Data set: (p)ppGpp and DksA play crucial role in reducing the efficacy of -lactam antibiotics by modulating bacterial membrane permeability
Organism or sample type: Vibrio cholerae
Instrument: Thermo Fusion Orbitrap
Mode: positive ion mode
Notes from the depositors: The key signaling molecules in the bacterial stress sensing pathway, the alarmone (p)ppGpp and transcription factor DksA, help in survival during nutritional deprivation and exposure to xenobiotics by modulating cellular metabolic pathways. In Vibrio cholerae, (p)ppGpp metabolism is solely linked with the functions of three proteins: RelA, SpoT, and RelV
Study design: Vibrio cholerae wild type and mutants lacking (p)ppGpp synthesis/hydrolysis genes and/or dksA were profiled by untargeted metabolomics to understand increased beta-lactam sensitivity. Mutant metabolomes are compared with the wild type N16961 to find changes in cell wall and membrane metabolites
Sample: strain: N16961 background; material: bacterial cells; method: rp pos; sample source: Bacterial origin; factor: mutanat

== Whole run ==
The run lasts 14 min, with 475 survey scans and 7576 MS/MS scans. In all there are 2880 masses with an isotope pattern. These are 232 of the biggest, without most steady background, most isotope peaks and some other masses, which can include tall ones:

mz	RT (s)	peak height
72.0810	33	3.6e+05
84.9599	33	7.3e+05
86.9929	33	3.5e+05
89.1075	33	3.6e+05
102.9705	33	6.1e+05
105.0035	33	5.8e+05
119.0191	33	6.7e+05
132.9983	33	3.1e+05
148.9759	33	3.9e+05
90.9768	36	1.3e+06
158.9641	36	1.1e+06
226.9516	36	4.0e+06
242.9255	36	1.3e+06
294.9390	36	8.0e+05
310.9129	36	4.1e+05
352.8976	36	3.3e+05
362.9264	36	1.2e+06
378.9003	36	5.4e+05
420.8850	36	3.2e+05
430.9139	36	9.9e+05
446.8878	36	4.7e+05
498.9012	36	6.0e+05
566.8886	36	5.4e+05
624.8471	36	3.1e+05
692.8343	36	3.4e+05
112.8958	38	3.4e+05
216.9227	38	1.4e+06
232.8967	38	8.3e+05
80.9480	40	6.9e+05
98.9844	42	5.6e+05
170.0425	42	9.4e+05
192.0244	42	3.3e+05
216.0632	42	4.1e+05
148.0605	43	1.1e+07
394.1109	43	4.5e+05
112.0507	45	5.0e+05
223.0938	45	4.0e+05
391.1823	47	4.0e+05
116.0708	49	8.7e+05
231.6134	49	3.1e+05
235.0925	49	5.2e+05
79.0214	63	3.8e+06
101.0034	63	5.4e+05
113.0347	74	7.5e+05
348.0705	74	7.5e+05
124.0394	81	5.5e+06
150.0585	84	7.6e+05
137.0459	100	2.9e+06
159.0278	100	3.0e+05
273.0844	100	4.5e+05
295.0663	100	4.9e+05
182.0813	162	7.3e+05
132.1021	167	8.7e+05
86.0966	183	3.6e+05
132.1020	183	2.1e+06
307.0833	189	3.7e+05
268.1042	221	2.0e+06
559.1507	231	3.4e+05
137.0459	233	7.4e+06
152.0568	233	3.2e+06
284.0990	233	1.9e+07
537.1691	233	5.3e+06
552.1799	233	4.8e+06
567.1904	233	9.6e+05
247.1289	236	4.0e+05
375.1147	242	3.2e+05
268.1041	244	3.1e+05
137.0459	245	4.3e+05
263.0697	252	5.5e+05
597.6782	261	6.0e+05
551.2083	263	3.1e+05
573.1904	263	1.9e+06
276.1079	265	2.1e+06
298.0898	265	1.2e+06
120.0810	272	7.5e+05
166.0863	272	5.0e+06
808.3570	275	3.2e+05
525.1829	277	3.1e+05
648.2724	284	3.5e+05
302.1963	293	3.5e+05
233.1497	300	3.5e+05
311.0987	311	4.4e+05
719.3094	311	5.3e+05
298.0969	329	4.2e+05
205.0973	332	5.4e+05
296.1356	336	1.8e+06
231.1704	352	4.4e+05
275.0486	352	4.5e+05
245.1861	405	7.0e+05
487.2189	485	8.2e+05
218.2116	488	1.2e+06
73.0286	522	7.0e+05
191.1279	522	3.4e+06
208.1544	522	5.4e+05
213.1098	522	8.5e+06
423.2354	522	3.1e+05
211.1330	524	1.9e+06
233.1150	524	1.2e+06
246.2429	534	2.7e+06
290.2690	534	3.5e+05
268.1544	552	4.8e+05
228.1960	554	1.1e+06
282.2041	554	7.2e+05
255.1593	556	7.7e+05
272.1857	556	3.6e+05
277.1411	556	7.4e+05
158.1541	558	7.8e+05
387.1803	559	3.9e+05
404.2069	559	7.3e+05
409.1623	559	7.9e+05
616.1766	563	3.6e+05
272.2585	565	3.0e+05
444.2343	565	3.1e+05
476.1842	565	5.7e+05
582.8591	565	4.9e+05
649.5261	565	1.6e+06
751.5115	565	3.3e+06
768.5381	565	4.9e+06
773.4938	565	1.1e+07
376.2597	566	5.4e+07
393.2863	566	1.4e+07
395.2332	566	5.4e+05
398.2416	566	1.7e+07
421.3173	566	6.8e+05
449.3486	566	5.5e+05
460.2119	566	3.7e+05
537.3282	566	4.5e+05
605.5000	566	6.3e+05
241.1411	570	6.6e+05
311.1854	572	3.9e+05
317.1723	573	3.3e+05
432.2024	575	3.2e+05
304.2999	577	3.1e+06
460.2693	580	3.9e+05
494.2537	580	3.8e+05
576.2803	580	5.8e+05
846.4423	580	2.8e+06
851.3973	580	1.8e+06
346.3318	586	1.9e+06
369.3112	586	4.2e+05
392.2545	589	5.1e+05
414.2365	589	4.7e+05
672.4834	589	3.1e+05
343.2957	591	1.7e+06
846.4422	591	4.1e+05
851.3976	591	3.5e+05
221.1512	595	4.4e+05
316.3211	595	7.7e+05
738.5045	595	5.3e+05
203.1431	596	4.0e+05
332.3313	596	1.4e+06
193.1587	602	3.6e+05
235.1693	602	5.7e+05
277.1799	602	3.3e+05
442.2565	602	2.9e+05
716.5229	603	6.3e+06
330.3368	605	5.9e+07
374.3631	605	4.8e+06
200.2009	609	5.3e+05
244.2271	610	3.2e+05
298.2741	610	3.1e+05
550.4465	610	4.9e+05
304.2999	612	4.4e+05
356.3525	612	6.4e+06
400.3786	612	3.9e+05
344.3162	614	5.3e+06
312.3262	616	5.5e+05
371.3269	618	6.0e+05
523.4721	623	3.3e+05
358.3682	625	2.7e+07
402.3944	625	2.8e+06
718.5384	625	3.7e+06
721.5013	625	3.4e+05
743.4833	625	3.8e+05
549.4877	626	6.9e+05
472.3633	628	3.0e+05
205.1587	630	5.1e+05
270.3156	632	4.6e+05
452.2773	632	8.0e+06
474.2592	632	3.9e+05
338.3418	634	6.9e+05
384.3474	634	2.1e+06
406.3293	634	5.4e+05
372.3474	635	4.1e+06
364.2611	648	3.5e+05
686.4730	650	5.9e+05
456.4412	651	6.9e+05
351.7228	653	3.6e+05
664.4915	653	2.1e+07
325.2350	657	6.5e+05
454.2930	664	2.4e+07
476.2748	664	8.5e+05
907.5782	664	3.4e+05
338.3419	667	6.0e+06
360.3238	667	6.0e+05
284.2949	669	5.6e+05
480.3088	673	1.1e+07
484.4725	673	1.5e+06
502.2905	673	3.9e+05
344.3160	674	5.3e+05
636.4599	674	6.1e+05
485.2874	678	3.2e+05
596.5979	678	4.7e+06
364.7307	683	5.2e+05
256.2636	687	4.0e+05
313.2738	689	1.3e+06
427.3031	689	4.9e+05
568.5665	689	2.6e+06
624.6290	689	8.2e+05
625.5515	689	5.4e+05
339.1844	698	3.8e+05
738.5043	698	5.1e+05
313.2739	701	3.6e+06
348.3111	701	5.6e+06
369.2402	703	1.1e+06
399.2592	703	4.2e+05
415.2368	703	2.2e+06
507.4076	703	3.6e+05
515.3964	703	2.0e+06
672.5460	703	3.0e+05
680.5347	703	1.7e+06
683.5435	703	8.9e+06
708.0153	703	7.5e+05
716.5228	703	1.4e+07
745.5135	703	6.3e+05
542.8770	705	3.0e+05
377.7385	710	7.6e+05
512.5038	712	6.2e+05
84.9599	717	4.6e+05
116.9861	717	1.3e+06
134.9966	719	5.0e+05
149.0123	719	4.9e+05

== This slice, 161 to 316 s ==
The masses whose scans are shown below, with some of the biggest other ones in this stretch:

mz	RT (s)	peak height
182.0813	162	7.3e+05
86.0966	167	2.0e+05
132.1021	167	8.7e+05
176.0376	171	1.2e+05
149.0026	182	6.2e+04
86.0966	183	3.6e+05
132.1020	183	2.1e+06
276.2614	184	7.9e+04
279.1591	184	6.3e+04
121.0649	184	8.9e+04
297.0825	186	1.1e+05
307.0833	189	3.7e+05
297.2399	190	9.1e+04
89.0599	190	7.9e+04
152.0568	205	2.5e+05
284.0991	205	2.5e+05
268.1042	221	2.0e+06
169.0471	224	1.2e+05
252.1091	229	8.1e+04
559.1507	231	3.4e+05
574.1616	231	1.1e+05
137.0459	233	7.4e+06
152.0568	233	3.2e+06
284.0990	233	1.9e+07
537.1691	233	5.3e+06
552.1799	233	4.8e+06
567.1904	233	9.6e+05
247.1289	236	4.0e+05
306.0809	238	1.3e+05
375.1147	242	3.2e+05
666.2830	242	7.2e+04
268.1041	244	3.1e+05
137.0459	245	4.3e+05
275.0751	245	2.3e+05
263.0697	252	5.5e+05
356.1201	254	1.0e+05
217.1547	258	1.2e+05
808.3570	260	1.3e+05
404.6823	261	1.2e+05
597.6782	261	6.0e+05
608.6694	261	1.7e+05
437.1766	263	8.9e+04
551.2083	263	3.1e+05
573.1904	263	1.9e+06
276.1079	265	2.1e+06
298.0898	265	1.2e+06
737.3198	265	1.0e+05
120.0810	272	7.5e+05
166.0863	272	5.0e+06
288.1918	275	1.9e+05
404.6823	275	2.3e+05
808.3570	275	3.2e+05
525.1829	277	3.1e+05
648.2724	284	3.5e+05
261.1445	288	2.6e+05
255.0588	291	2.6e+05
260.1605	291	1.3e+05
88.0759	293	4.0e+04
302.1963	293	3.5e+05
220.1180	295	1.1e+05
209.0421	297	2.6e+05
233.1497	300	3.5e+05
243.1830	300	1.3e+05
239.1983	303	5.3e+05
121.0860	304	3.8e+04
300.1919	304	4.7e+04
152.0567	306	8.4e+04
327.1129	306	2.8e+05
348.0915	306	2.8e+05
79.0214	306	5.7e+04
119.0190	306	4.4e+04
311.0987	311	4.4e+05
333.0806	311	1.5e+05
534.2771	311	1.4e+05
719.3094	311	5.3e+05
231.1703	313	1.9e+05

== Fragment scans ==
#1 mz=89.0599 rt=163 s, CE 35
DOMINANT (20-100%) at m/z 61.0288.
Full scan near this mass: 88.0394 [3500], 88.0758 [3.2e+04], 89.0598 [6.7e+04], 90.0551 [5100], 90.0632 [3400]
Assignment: The ion is C4H9O2+. A better scan would help confirm this. Confidence 0.97.
Peak formulas, by exact mass:
  m/z 61.0288 C2H5O2+ (C2H4 lost)
Ranked candidates for C4H8O2 [M+H]+:
  Ethyl acetate, CCOC(C)=O, p=0.17
  not listed, p=0.83

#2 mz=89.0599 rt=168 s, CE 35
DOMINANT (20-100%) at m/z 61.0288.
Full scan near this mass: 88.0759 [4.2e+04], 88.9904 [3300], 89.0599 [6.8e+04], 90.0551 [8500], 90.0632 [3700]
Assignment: Ion C4H9O2+, likely [M+H]+ of C4H8O2; structure open. Confidence 0.77.
Peak formulas, by exact mass:
  m/z 61.0288 C2H5O2+ (C2H4 lost)
Ranked candidates for C4H8O2 [M+H]+:
  Ethyl acetate, CCOC(C)=O, p=0.36
  Isopropyl formate, CC(C)OC=O, p=0.09
  not listed, p=0.55

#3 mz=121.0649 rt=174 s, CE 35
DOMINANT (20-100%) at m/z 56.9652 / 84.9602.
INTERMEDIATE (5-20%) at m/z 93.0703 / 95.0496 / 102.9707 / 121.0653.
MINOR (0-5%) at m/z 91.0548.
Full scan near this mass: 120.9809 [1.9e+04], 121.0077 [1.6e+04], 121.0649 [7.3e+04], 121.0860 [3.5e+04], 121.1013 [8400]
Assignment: Best ion formula, uncertain: C8H9O+. This spectrum alone may not be enough to confirm it. Much of the strong signal is not assigned to this ion. The spectrum may be mixed.

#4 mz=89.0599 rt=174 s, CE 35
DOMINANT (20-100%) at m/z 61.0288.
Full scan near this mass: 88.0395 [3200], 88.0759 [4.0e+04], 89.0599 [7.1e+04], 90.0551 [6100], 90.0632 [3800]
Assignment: Ion C4H9O2+, likely [M+H]+ of C4H8O2; structure open. Confidence 0.72.
Peak formulas, by exact mass:
  m/z 61.0288 C2H5O2+ (C2H4 lost)
Ranked candidates for C4H8O2 [M+H]+:
  Ethyl acetate, CCOC(C)=O, p=0.32
  Isopropyl formate, CC(C)OC=O, p=0.07
  1,3-Dioxane, C1COCOC1, p=0.04
  not listed, p=0.57

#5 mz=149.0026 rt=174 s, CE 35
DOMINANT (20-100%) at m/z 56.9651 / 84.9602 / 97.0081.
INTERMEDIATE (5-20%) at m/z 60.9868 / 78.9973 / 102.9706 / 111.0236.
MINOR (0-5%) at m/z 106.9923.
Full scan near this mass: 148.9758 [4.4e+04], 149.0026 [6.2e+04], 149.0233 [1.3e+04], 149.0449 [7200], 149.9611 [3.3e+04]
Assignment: Probably not a sample metabolite as such: calcium adduct ion, CaC5H5N2O+. Confidence 0.70. The spectrum may be mixed.

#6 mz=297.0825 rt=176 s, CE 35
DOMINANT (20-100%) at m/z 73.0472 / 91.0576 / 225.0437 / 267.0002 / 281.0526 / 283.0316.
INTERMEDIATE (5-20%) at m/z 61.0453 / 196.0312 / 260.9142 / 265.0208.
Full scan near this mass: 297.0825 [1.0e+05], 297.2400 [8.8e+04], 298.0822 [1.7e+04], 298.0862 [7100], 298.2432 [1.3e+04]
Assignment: Probably not a sample metabolite as such: iron adduct ion, FeC10H25O4S+. Confidence 0.68.

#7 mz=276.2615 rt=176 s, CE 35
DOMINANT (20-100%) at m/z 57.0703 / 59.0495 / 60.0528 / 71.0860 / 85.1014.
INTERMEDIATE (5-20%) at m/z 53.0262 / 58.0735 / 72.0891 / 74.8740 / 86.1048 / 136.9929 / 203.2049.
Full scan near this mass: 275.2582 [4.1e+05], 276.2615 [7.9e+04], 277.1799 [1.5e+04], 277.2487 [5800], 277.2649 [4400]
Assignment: Ion C16H35O3+, likely [M+H]+ of C16H34O3; structure open. What was isolated is the M+1 isotope of that ion. Confidence 0.92.

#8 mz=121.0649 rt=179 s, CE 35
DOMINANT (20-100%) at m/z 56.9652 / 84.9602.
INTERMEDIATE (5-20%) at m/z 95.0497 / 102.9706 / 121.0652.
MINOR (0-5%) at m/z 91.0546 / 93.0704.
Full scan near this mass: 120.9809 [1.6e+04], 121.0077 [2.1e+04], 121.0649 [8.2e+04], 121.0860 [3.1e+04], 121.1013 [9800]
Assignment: Best ion formula, uncertain: C8H9O+. This spectrum alone may not be enough to confirm it. Much of the strong signal is not assigned to this ion.

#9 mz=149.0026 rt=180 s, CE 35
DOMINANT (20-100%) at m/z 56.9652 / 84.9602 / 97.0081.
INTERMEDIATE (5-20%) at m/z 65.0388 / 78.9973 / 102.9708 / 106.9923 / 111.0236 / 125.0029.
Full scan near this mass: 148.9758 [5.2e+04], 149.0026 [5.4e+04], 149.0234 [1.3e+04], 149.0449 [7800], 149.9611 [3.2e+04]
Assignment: Probably not a sample metabolite as such: calcium adduct ion, CaC5H5N2O+. Confidence 0.70. The spectrum may be mixed.

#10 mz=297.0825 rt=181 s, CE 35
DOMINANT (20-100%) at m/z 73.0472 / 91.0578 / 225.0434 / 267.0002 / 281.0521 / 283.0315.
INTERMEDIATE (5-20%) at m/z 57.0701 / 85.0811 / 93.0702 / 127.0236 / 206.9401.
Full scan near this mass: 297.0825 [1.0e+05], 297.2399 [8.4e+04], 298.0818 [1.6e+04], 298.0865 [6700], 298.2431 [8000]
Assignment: By mass alone: 93.0702 C7H9+, 57.0701 C4H9+. No confident formula. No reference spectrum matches.

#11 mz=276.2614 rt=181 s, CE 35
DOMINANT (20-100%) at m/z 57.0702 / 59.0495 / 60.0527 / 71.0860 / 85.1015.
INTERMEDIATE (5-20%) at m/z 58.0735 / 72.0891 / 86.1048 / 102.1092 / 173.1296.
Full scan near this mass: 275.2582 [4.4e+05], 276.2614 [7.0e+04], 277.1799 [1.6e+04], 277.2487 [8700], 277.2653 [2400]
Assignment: Ion C16H35O3+, likely [M+H]+ of C16H34O3; structure open. What was isolated is the M+1 isotope of that ion. Confidence 0.92.

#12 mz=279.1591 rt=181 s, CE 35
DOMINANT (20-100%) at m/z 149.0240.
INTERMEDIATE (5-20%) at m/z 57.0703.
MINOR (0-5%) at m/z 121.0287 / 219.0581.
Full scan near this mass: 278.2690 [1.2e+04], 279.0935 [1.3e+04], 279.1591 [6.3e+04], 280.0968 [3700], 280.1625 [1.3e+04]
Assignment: Likely Dibutyl phthalate, CCCCOC(=O)c1ccccc1C(=O)OCCCC or a close isomer (C16H22O4, [M+H]+). Confidence 0.82. Likely class: Benzene and substituted derivatives.
Peak formulas, by exact mass:
  m/z 57.0703 C4H9+
  m/z 121.0287 C7H5O2+ (C9H18O2 lost)
  m/z 149.0240 C8H5O3+ (C8H18O lost)

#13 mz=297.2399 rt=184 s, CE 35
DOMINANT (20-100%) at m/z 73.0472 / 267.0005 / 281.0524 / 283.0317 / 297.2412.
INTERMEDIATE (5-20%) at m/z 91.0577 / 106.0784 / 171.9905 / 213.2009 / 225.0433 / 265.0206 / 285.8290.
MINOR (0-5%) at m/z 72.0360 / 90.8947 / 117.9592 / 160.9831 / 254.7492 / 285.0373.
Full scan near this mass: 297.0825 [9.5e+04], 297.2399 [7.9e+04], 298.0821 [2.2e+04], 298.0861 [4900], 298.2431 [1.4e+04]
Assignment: The ion is C16H34NaO3+. This ion alone may not settle the call. Much of the strong signal is not assigned to this ion. The spectrum may be mixed.

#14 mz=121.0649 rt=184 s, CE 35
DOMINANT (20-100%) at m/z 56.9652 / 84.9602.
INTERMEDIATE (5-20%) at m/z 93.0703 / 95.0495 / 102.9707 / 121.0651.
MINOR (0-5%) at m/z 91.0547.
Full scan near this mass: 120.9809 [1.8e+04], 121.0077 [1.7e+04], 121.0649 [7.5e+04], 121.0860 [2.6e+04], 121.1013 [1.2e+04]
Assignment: Best ion formula, uncertain: C8H9O+. This spectrum alone may not be enough to confirm it. Much of the strong signal is not assigned to this ion. The spectrum may be mixed.

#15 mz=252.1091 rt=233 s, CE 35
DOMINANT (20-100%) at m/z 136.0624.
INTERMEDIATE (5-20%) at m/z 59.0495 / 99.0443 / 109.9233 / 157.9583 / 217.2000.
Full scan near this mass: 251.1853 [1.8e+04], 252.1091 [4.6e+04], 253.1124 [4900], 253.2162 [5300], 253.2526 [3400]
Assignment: Ion C10H14N5O3+, likely [M+H]+ of C10H13N5O3; structure open. Confidence 0.70.
Peak formulas, by exact mass:
  m/z 59.0495 C3H7O+ (C7H7N5O2 lost)
  m/z 99.0443 C5H7O2+ (C5H7N5O lost)
  m/z 136.0624 C5H6N5+ (C5H8O3 lost)

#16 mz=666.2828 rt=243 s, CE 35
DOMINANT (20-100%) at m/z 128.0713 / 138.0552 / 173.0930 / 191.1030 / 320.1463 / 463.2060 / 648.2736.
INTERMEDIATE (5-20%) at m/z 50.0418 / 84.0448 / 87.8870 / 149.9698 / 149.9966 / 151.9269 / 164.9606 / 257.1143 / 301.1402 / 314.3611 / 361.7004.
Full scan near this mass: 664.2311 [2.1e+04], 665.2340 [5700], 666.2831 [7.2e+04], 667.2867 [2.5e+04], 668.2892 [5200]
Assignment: Ion C26H44N5O15+, likely [M+H]+ of C26H43N5O15; structure open. Confidence 0.97.
Peak formulas, by exact mass:
  m/z 84.0448 C4H6NO+
  m/z 128.0713 C6H10NO2+
  m/z 138.0552 C7H8NO2+
  m/z 173.0930 C7H13N2O3+
  m/z 191.1030 C7H15N2O4+
  m/z 257.1143 C11H17N2O5+
  m/z 301.1402 C13H21N2O6+
  m/z 320.1463 C12H22N3O7+
  m/z 463.2060 C18H31N4O10+
  m/z 648.2736 C26H42N5O14+ (H2O lost)
Ranked candidates for C26H43N5O15 [M+H]+:
  CC(=O)NC1C(O)OC(CO)C(O)C1OC(C)C(=O)NC(C)C(=O)NC(CCC(=O)NC(CCCC(N)C(=O)O)C(=O)O)C(=O)O, p=0.43
  CC(=O)NC(C=O)C(OC(C)C(=O)NC(C)C(=O)NC(CCC(=O)NC(CCCC(N)C(=O)O)C(=O)O)C(=O)O)C(O)C(O)CO, p=0.14
  CC(=O)NC1C(O)OC(CO)C(OC(C)C(=O)NC(C)C(=O)NC(CCC(=O)NC(CCCC(N)C(=O)O)C(=O)O)C(=O)O)C1O, p=0.04
  not listed, p=0.39

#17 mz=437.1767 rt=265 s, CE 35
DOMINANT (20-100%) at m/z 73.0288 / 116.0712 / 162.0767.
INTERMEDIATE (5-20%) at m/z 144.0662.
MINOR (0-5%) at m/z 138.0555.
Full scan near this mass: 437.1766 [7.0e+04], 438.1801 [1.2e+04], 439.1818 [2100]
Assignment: C17H29N2O11+ fits the precursor's mass; [M+H]+ of C17H28N2O11. Structure not assigned.
Peak formulas, by exact mass:
  m/z 73.0288 C3H5O2+
  m/z 116.0712 C5H10NO2+
  m/z 138.0555 C7H8NO2+
  m/z 144.0662 C6H10NO3+
  m/z 162.0767 C6H12NO4+

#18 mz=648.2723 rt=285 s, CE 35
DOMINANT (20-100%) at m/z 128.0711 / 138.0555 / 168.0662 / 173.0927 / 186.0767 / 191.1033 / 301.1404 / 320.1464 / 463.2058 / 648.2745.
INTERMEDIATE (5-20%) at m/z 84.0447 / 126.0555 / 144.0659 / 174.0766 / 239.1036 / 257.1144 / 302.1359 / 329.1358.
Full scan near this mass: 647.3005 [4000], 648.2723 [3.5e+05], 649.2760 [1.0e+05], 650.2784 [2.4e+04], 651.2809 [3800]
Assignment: Ion C26H42N5O14+, likely [M+H]+ of C26H41N5O14; structure open. Confidence 0.80.
Peak formulas, by exact mass:
  m/z 84.0447 C4H6NO+
  m/z 126.0555 C6H8NO2+
  m/z 128.0711 C6H10NO2+
  m/z 138.0555 C7H8NO2+
  m/z 144.0659 C6H10NO3+
  m/z 168.0662 C8H10NO3+
  m/z 173.0927 C7H13N2O3+
  m/z 174.0766 C7H12NO4+
  m/z 186.0767 C8H12NO4+
  m/z 191.1033 C7H15N2O4+
  m/z 239.1036 C11H15N2O4+
  m/z 257.1144 C11H17N2O5+
  m/z 301.1404 C13H21N2O6+
  m/z 302.1359 C12H20N3O6+
  m/z 320.1464 C12H22N3O7+
  m/z 329.1358 C14H21N2O7+
  m/z 648.2745 C26H42N5O14+ (precursor)
Ranked candidates:
  CC(=O)NC1C2OCC(O2)C(O)C1OC(C)C(=O)NC(C)C(=O)NC(CCC(=O)NC(CCCC(N)C(=O)O)C(=O)O)C(=O)O as [M+H]+, p=0.21
  CC(=O)NC1C(O)OC(CO)C(O)C1OC(C)C(=O)NC(C)C(=O)NC(CCC(=O)NC(CCCC(N)C(=O)O)C(=O)O)C(=O)O as [M+H-H2O]+, p=0.13
  not listed, p=0.66

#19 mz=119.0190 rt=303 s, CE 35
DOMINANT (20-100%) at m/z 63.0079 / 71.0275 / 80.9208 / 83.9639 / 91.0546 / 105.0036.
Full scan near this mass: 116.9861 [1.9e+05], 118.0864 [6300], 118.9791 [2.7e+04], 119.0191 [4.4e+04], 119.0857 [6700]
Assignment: Probably not a sample metabolite as such: magnesium adduct ion, MgC2H7O4+. A better scan would help confirm this. Confidence 0.73.

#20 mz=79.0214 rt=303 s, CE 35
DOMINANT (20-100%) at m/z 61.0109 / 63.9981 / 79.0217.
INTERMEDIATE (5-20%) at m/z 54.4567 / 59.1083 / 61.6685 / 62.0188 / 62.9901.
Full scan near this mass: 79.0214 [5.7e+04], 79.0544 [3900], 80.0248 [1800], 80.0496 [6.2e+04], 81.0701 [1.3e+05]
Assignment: [M+H]+ of C2H6OS: Dimethyl sulfoxide, C[S+](C)[O-]. Confidence 0.90.
Peak formulas, by exact mass:
  m/z 61.0109 C2H5S+ (H2O lost)
  m/z 62.9901 CH3OS+ (CH4 lost)
  m/z 79.0217 C2H7OS+ (precursor)
Ranked candidates for C2H6OS [M+H]+:
  Dimethyl sulfoxide, C[S+](C)[O-], p=0.90
  not listed, p=0.10

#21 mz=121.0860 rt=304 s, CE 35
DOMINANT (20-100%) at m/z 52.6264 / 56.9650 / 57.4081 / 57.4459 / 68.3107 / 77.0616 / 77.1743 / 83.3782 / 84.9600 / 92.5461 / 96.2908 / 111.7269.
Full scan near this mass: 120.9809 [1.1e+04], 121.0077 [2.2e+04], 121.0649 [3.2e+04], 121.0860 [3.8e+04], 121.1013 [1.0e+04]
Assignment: Ion C5H13O3+, likely [M+H]+ of C5H12O3; structure open. Much of the strong signal is not assigned to this ion. The spectrum may be mixed.

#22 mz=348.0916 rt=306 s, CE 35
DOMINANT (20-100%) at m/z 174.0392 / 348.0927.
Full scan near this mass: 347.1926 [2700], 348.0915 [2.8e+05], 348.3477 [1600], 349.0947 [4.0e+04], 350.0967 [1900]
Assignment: Best ion formula, uncertain: C12H15N5NaO6+. This ion alone may not settle the call. Confidence 0.85.
Peak formulas, by exact mass:
  m/z 174.0392 C5H5N5NaO+ (C7H10O5 lost)
  m/z 348.0927 C12H15N5NaO6+ (precursor)

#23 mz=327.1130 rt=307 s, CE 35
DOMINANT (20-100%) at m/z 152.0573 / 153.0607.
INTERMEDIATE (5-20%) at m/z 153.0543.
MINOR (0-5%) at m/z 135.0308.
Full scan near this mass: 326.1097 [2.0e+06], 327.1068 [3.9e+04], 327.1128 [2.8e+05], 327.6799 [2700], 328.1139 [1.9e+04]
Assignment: Best ion formula, uncertain: C12H16N5O6+. What was isolated is the M+1 isotope of that ion. Confidence 0.85.

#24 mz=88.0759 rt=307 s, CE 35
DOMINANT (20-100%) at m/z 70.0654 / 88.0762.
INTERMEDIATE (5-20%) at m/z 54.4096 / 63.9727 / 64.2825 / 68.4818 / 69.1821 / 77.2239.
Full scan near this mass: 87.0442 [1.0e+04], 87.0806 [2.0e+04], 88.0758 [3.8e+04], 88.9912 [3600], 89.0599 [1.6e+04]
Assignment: The ion is C4H10NO+. A better scan would help confirm this.

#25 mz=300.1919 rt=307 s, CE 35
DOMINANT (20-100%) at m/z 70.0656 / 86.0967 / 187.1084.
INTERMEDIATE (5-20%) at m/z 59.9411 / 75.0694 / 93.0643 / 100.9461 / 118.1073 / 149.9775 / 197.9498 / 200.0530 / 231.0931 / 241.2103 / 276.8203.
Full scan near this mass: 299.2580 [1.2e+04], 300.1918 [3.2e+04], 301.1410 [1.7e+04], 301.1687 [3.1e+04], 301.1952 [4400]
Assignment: Best ion formula, uncertain: C14H26N3O4+. Confidence 0.77.
Peak formulas, by exact mass:
  m/z 70.0656 C4H8N+
  m/z 86.0967 C5H12N+
  m/z 187.1084 C8H15N2O3+ (C6H11NO lost)
Ranked candidates for C14H25N3O4 [M+H]+:
  Ile-Pro-Ala, CCC(C)C(N)C(=O)N1CCCC1C(=O)NC(C)C(=O)O, p=0.11
  Leu-Pro-Ala, CC(C)CC(N)C(=O)N1CCCC1C(=O)NC(C)C(=O)O, p=0.08
  COC(=O)CNC(=O)C1CCCN1C(=O)C(N)CC(C)C (in silico), p=0.03
  not listed, p=0.78

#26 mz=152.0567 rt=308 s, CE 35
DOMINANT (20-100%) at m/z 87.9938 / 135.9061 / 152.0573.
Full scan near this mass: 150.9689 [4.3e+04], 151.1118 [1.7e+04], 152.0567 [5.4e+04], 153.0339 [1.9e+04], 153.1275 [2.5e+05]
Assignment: The ion is C5H6N5O+. A better scan would help confirm this.

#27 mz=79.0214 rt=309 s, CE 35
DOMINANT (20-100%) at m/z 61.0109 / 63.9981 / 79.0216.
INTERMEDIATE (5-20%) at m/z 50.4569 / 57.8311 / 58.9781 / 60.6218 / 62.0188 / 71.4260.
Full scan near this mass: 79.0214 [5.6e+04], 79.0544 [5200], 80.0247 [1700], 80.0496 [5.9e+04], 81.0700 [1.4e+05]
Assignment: [M+H]+ of C2H6OS: Dimethyl sulfoxide, C[S+](C)[O-]. Confidence 0.90.
Peak formulas, by exact mass:
  m/z 61.0109 C2H5S+ (H2O lost)
  m/z 79.0216 C2H7OS+ (precursor)
Ranked candidates for C2H6OS [M+H]+:
  Dimethyl sulfoxide, C[S+](C)[O-], p=0.90
  not listed, p=0.10

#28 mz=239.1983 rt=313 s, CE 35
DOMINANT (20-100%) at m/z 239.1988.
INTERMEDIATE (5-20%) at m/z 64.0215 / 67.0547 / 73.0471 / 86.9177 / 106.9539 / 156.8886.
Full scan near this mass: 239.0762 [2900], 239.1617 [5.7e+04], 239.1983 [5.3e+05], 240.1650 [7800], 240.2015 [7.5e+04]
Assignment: The ion is C13H28NaO2+. This ion alone may not settle the call.

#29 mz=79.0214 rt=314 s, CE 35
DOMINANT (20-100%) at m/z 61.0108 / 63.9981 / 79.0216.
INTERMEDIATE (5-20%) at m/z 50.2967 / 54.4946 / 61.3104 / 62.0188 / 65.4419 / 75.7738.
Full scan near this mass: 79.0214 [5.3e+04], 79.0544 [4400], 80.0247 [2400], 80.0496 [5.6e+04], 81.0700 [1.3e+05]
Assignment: [M+H]+ of C2H6OS: Dimethyl sulfoxide, C[S+](C)[O-]. Confidence 0.90.
Peak formulas, by exact mass:
  m/z 61.0108 C2H5S+ (H2O lost)
  m/z 79.0216 C2H7OS+ (precursor)
Ranked candidates for C2H6OS [M+H]+:
  Dimethyl sulfoxide, C[S+](C)[O-], p=0.90
  not listed, p=0.10

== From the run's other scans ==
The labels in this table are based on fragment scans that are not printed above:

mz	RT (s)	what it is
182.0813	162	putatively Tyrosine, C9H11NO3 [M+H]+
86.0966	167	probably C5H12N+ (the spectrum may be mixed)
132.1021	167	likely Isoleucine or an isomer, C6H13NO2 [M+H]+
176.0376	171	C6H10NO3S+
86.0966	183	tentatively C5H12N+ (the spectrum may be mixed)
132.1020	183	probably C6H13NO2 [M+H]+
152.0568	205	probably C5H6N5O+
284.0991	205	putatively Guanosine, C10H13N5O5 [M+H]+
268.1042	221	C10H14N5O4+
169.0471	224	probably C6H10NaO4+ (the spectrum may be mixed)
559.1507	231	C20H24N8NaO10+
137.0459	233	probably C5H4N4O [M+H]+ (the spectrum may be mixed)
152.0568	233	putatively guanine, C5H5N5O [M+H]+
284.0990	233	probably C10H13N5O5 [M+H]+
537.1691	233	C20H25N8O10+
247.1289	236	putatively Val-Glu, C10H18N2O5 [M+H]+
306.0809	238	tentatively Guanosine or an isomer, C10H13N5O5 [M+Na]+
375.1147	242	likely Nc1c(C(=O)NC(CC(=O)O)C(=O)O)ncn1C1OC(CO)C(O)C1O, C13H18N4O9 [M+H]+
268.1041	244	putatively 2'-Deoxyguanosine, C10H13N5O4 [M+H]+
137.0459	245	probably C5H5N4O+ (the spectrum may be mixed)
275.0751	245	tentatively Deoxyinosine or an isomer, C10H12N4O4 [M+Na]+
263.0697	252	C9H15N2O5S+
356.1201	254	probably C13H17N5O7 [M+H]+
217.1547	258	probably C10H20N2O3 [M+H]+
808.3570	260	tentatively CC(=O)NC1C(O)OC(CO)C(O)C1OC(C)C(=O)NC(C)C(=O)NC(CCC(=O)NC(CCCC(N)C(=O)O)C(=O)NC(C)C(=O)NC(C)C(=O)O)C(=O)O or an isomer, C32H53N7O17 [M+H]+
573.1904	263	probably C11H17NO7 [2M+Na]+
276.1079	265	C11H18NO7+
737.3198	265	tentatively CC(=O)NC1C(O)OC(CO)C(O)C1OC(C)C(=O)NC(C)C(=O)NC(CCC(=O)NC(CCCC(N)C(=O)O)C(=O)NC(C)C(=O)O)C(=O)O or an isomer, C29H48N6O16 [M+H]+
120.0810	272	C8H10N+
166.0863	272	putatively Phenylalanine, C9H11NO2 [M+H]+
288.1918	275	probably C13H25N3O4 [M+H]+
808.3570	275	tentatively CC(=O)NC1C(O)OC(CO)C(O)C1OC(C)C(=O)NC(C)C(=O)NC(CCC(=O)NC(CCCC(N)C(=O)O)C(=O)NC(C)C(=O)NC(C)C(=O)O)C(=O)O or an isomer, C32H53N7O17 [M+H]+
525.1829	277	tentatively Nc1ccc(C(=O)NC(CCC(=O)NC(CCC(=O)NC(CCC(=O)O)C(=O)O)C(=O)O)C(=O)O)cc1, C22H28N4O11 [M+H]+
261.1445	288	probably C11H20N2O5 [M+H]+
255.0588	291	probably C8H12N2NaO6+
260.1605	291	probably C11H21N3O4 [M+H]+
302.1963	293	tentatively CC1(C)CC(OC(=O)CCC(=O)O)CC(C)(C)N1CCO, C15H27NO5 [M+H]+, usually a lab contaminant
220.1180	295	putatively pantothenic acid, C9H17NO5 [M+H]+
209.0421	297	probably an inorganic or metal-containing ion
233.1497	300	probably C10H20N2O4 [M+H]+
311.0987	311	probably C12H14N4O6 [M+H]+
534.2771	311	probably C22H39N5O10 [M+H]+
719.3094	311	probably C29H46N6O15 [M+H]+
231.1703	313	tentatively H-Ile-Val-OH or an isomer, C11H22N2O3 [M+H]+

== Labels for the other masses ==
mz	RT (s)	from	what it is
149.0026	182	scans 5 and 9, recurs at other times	probably a calcium adduct ion (perhaps background, or a peak's tail)
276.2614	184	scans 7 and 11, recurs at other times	perhaps an isotope peak of C16H35O3+ (perhaps background, or a peak's tail)
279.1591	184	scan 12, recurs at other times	likely Dibutyl phthalate or an isomer, C16H22O4 [M+H]+, usually a lab contaminant (perhaps background, or a peak's tail)
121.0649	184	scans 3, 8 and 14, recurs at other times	tentatively C8H9O+ (the spectrum may be mixed) (perhaps background, or a peak's tail)
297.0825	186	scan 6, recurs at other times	probably an iron adduct ion (perhaps background, or a peak's tail)
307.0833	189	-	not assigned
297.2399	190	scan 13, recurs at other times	probably C16H34NaO3+ (the spectrum may be mixed) (perhaps background, or a peak's tail)
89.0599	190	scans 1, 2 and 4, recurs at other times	probably C4H8O2 [M+H]+ (perhaps background, or a peak's tail)
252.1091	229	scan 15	probably C10H13N5O3 [M+H]+
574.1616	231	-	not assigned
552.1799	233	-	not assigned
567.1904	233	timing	probably [2M+H]+ of the molecule that gives 284.0990 (C10H13N5O5)
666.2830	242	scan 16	probably C26H43N5O15 [M+H]+
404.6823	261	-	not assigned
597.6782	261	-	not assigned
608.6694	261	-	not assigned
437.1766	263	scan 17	probably C17H28N2O11 [M+H]+
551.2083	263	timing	probably [2M+H]+ of the molecule that gives 573.1904 (C11H17NO7)
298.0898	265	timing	probably [M+Na]+ of the molecule that gives 276.1079 (C11H17NO7)
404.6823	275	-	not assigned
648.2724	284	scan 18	probably C26H41N5O14 [M+H]+
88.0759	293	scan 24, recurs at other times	probably C4H10NO+ (perhaps background, or a peak's tail)
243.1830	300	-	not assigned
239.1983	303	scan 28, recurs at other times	probably C13H28NaO2+ (perhaps background, or a peak's tail)
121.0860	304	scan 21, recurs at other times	probably C5H12O3 [M+H]+ (the spectrum may be mixed) (perhaps background, or a peak's tail)
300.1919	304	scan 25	tentatively C14H26N3O4+
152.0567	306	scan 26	probably C5H6N5O+
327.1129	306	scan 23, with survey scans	probably an isotope peak of 326.1097
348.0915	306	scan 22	tentatively C12H15N5NaO6+
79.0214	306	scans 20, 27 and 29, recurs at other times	Dimethyl sulfoxide, C2H6OS [M+H]+, usually a lab contaminant (perhaps background, or a peak's tail)
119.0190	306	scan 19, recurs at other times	probably a magnesium adduct ion (perhaps background, or a peak's tail)
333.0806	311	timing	probably [M+Na]+ of the molecule that gives 311.0987 (C12H14N4O6)

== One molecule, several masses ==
- At 233 s, 2 masses probably come from one molecule, C10H13N5O5: 284.0990 [M+H]+ and 567.1904 [2M+H]+.
- At 263 s, 2 masses probably come from one molecule, C11H17NO7: 573.1904 [2M+Na]+ and 551.2083 [2M+H]+.
- At 265 s, 2 masses probably come from one molecule, C11H17NO7: 276.1079 [M+H]+ and 298.0898 [M+Na]+.
- At 311 s, 2 masses probably come from one molecule, C12H14N4O6: 311.0987 [M+H]+ and 333.0806 [M+Na]+.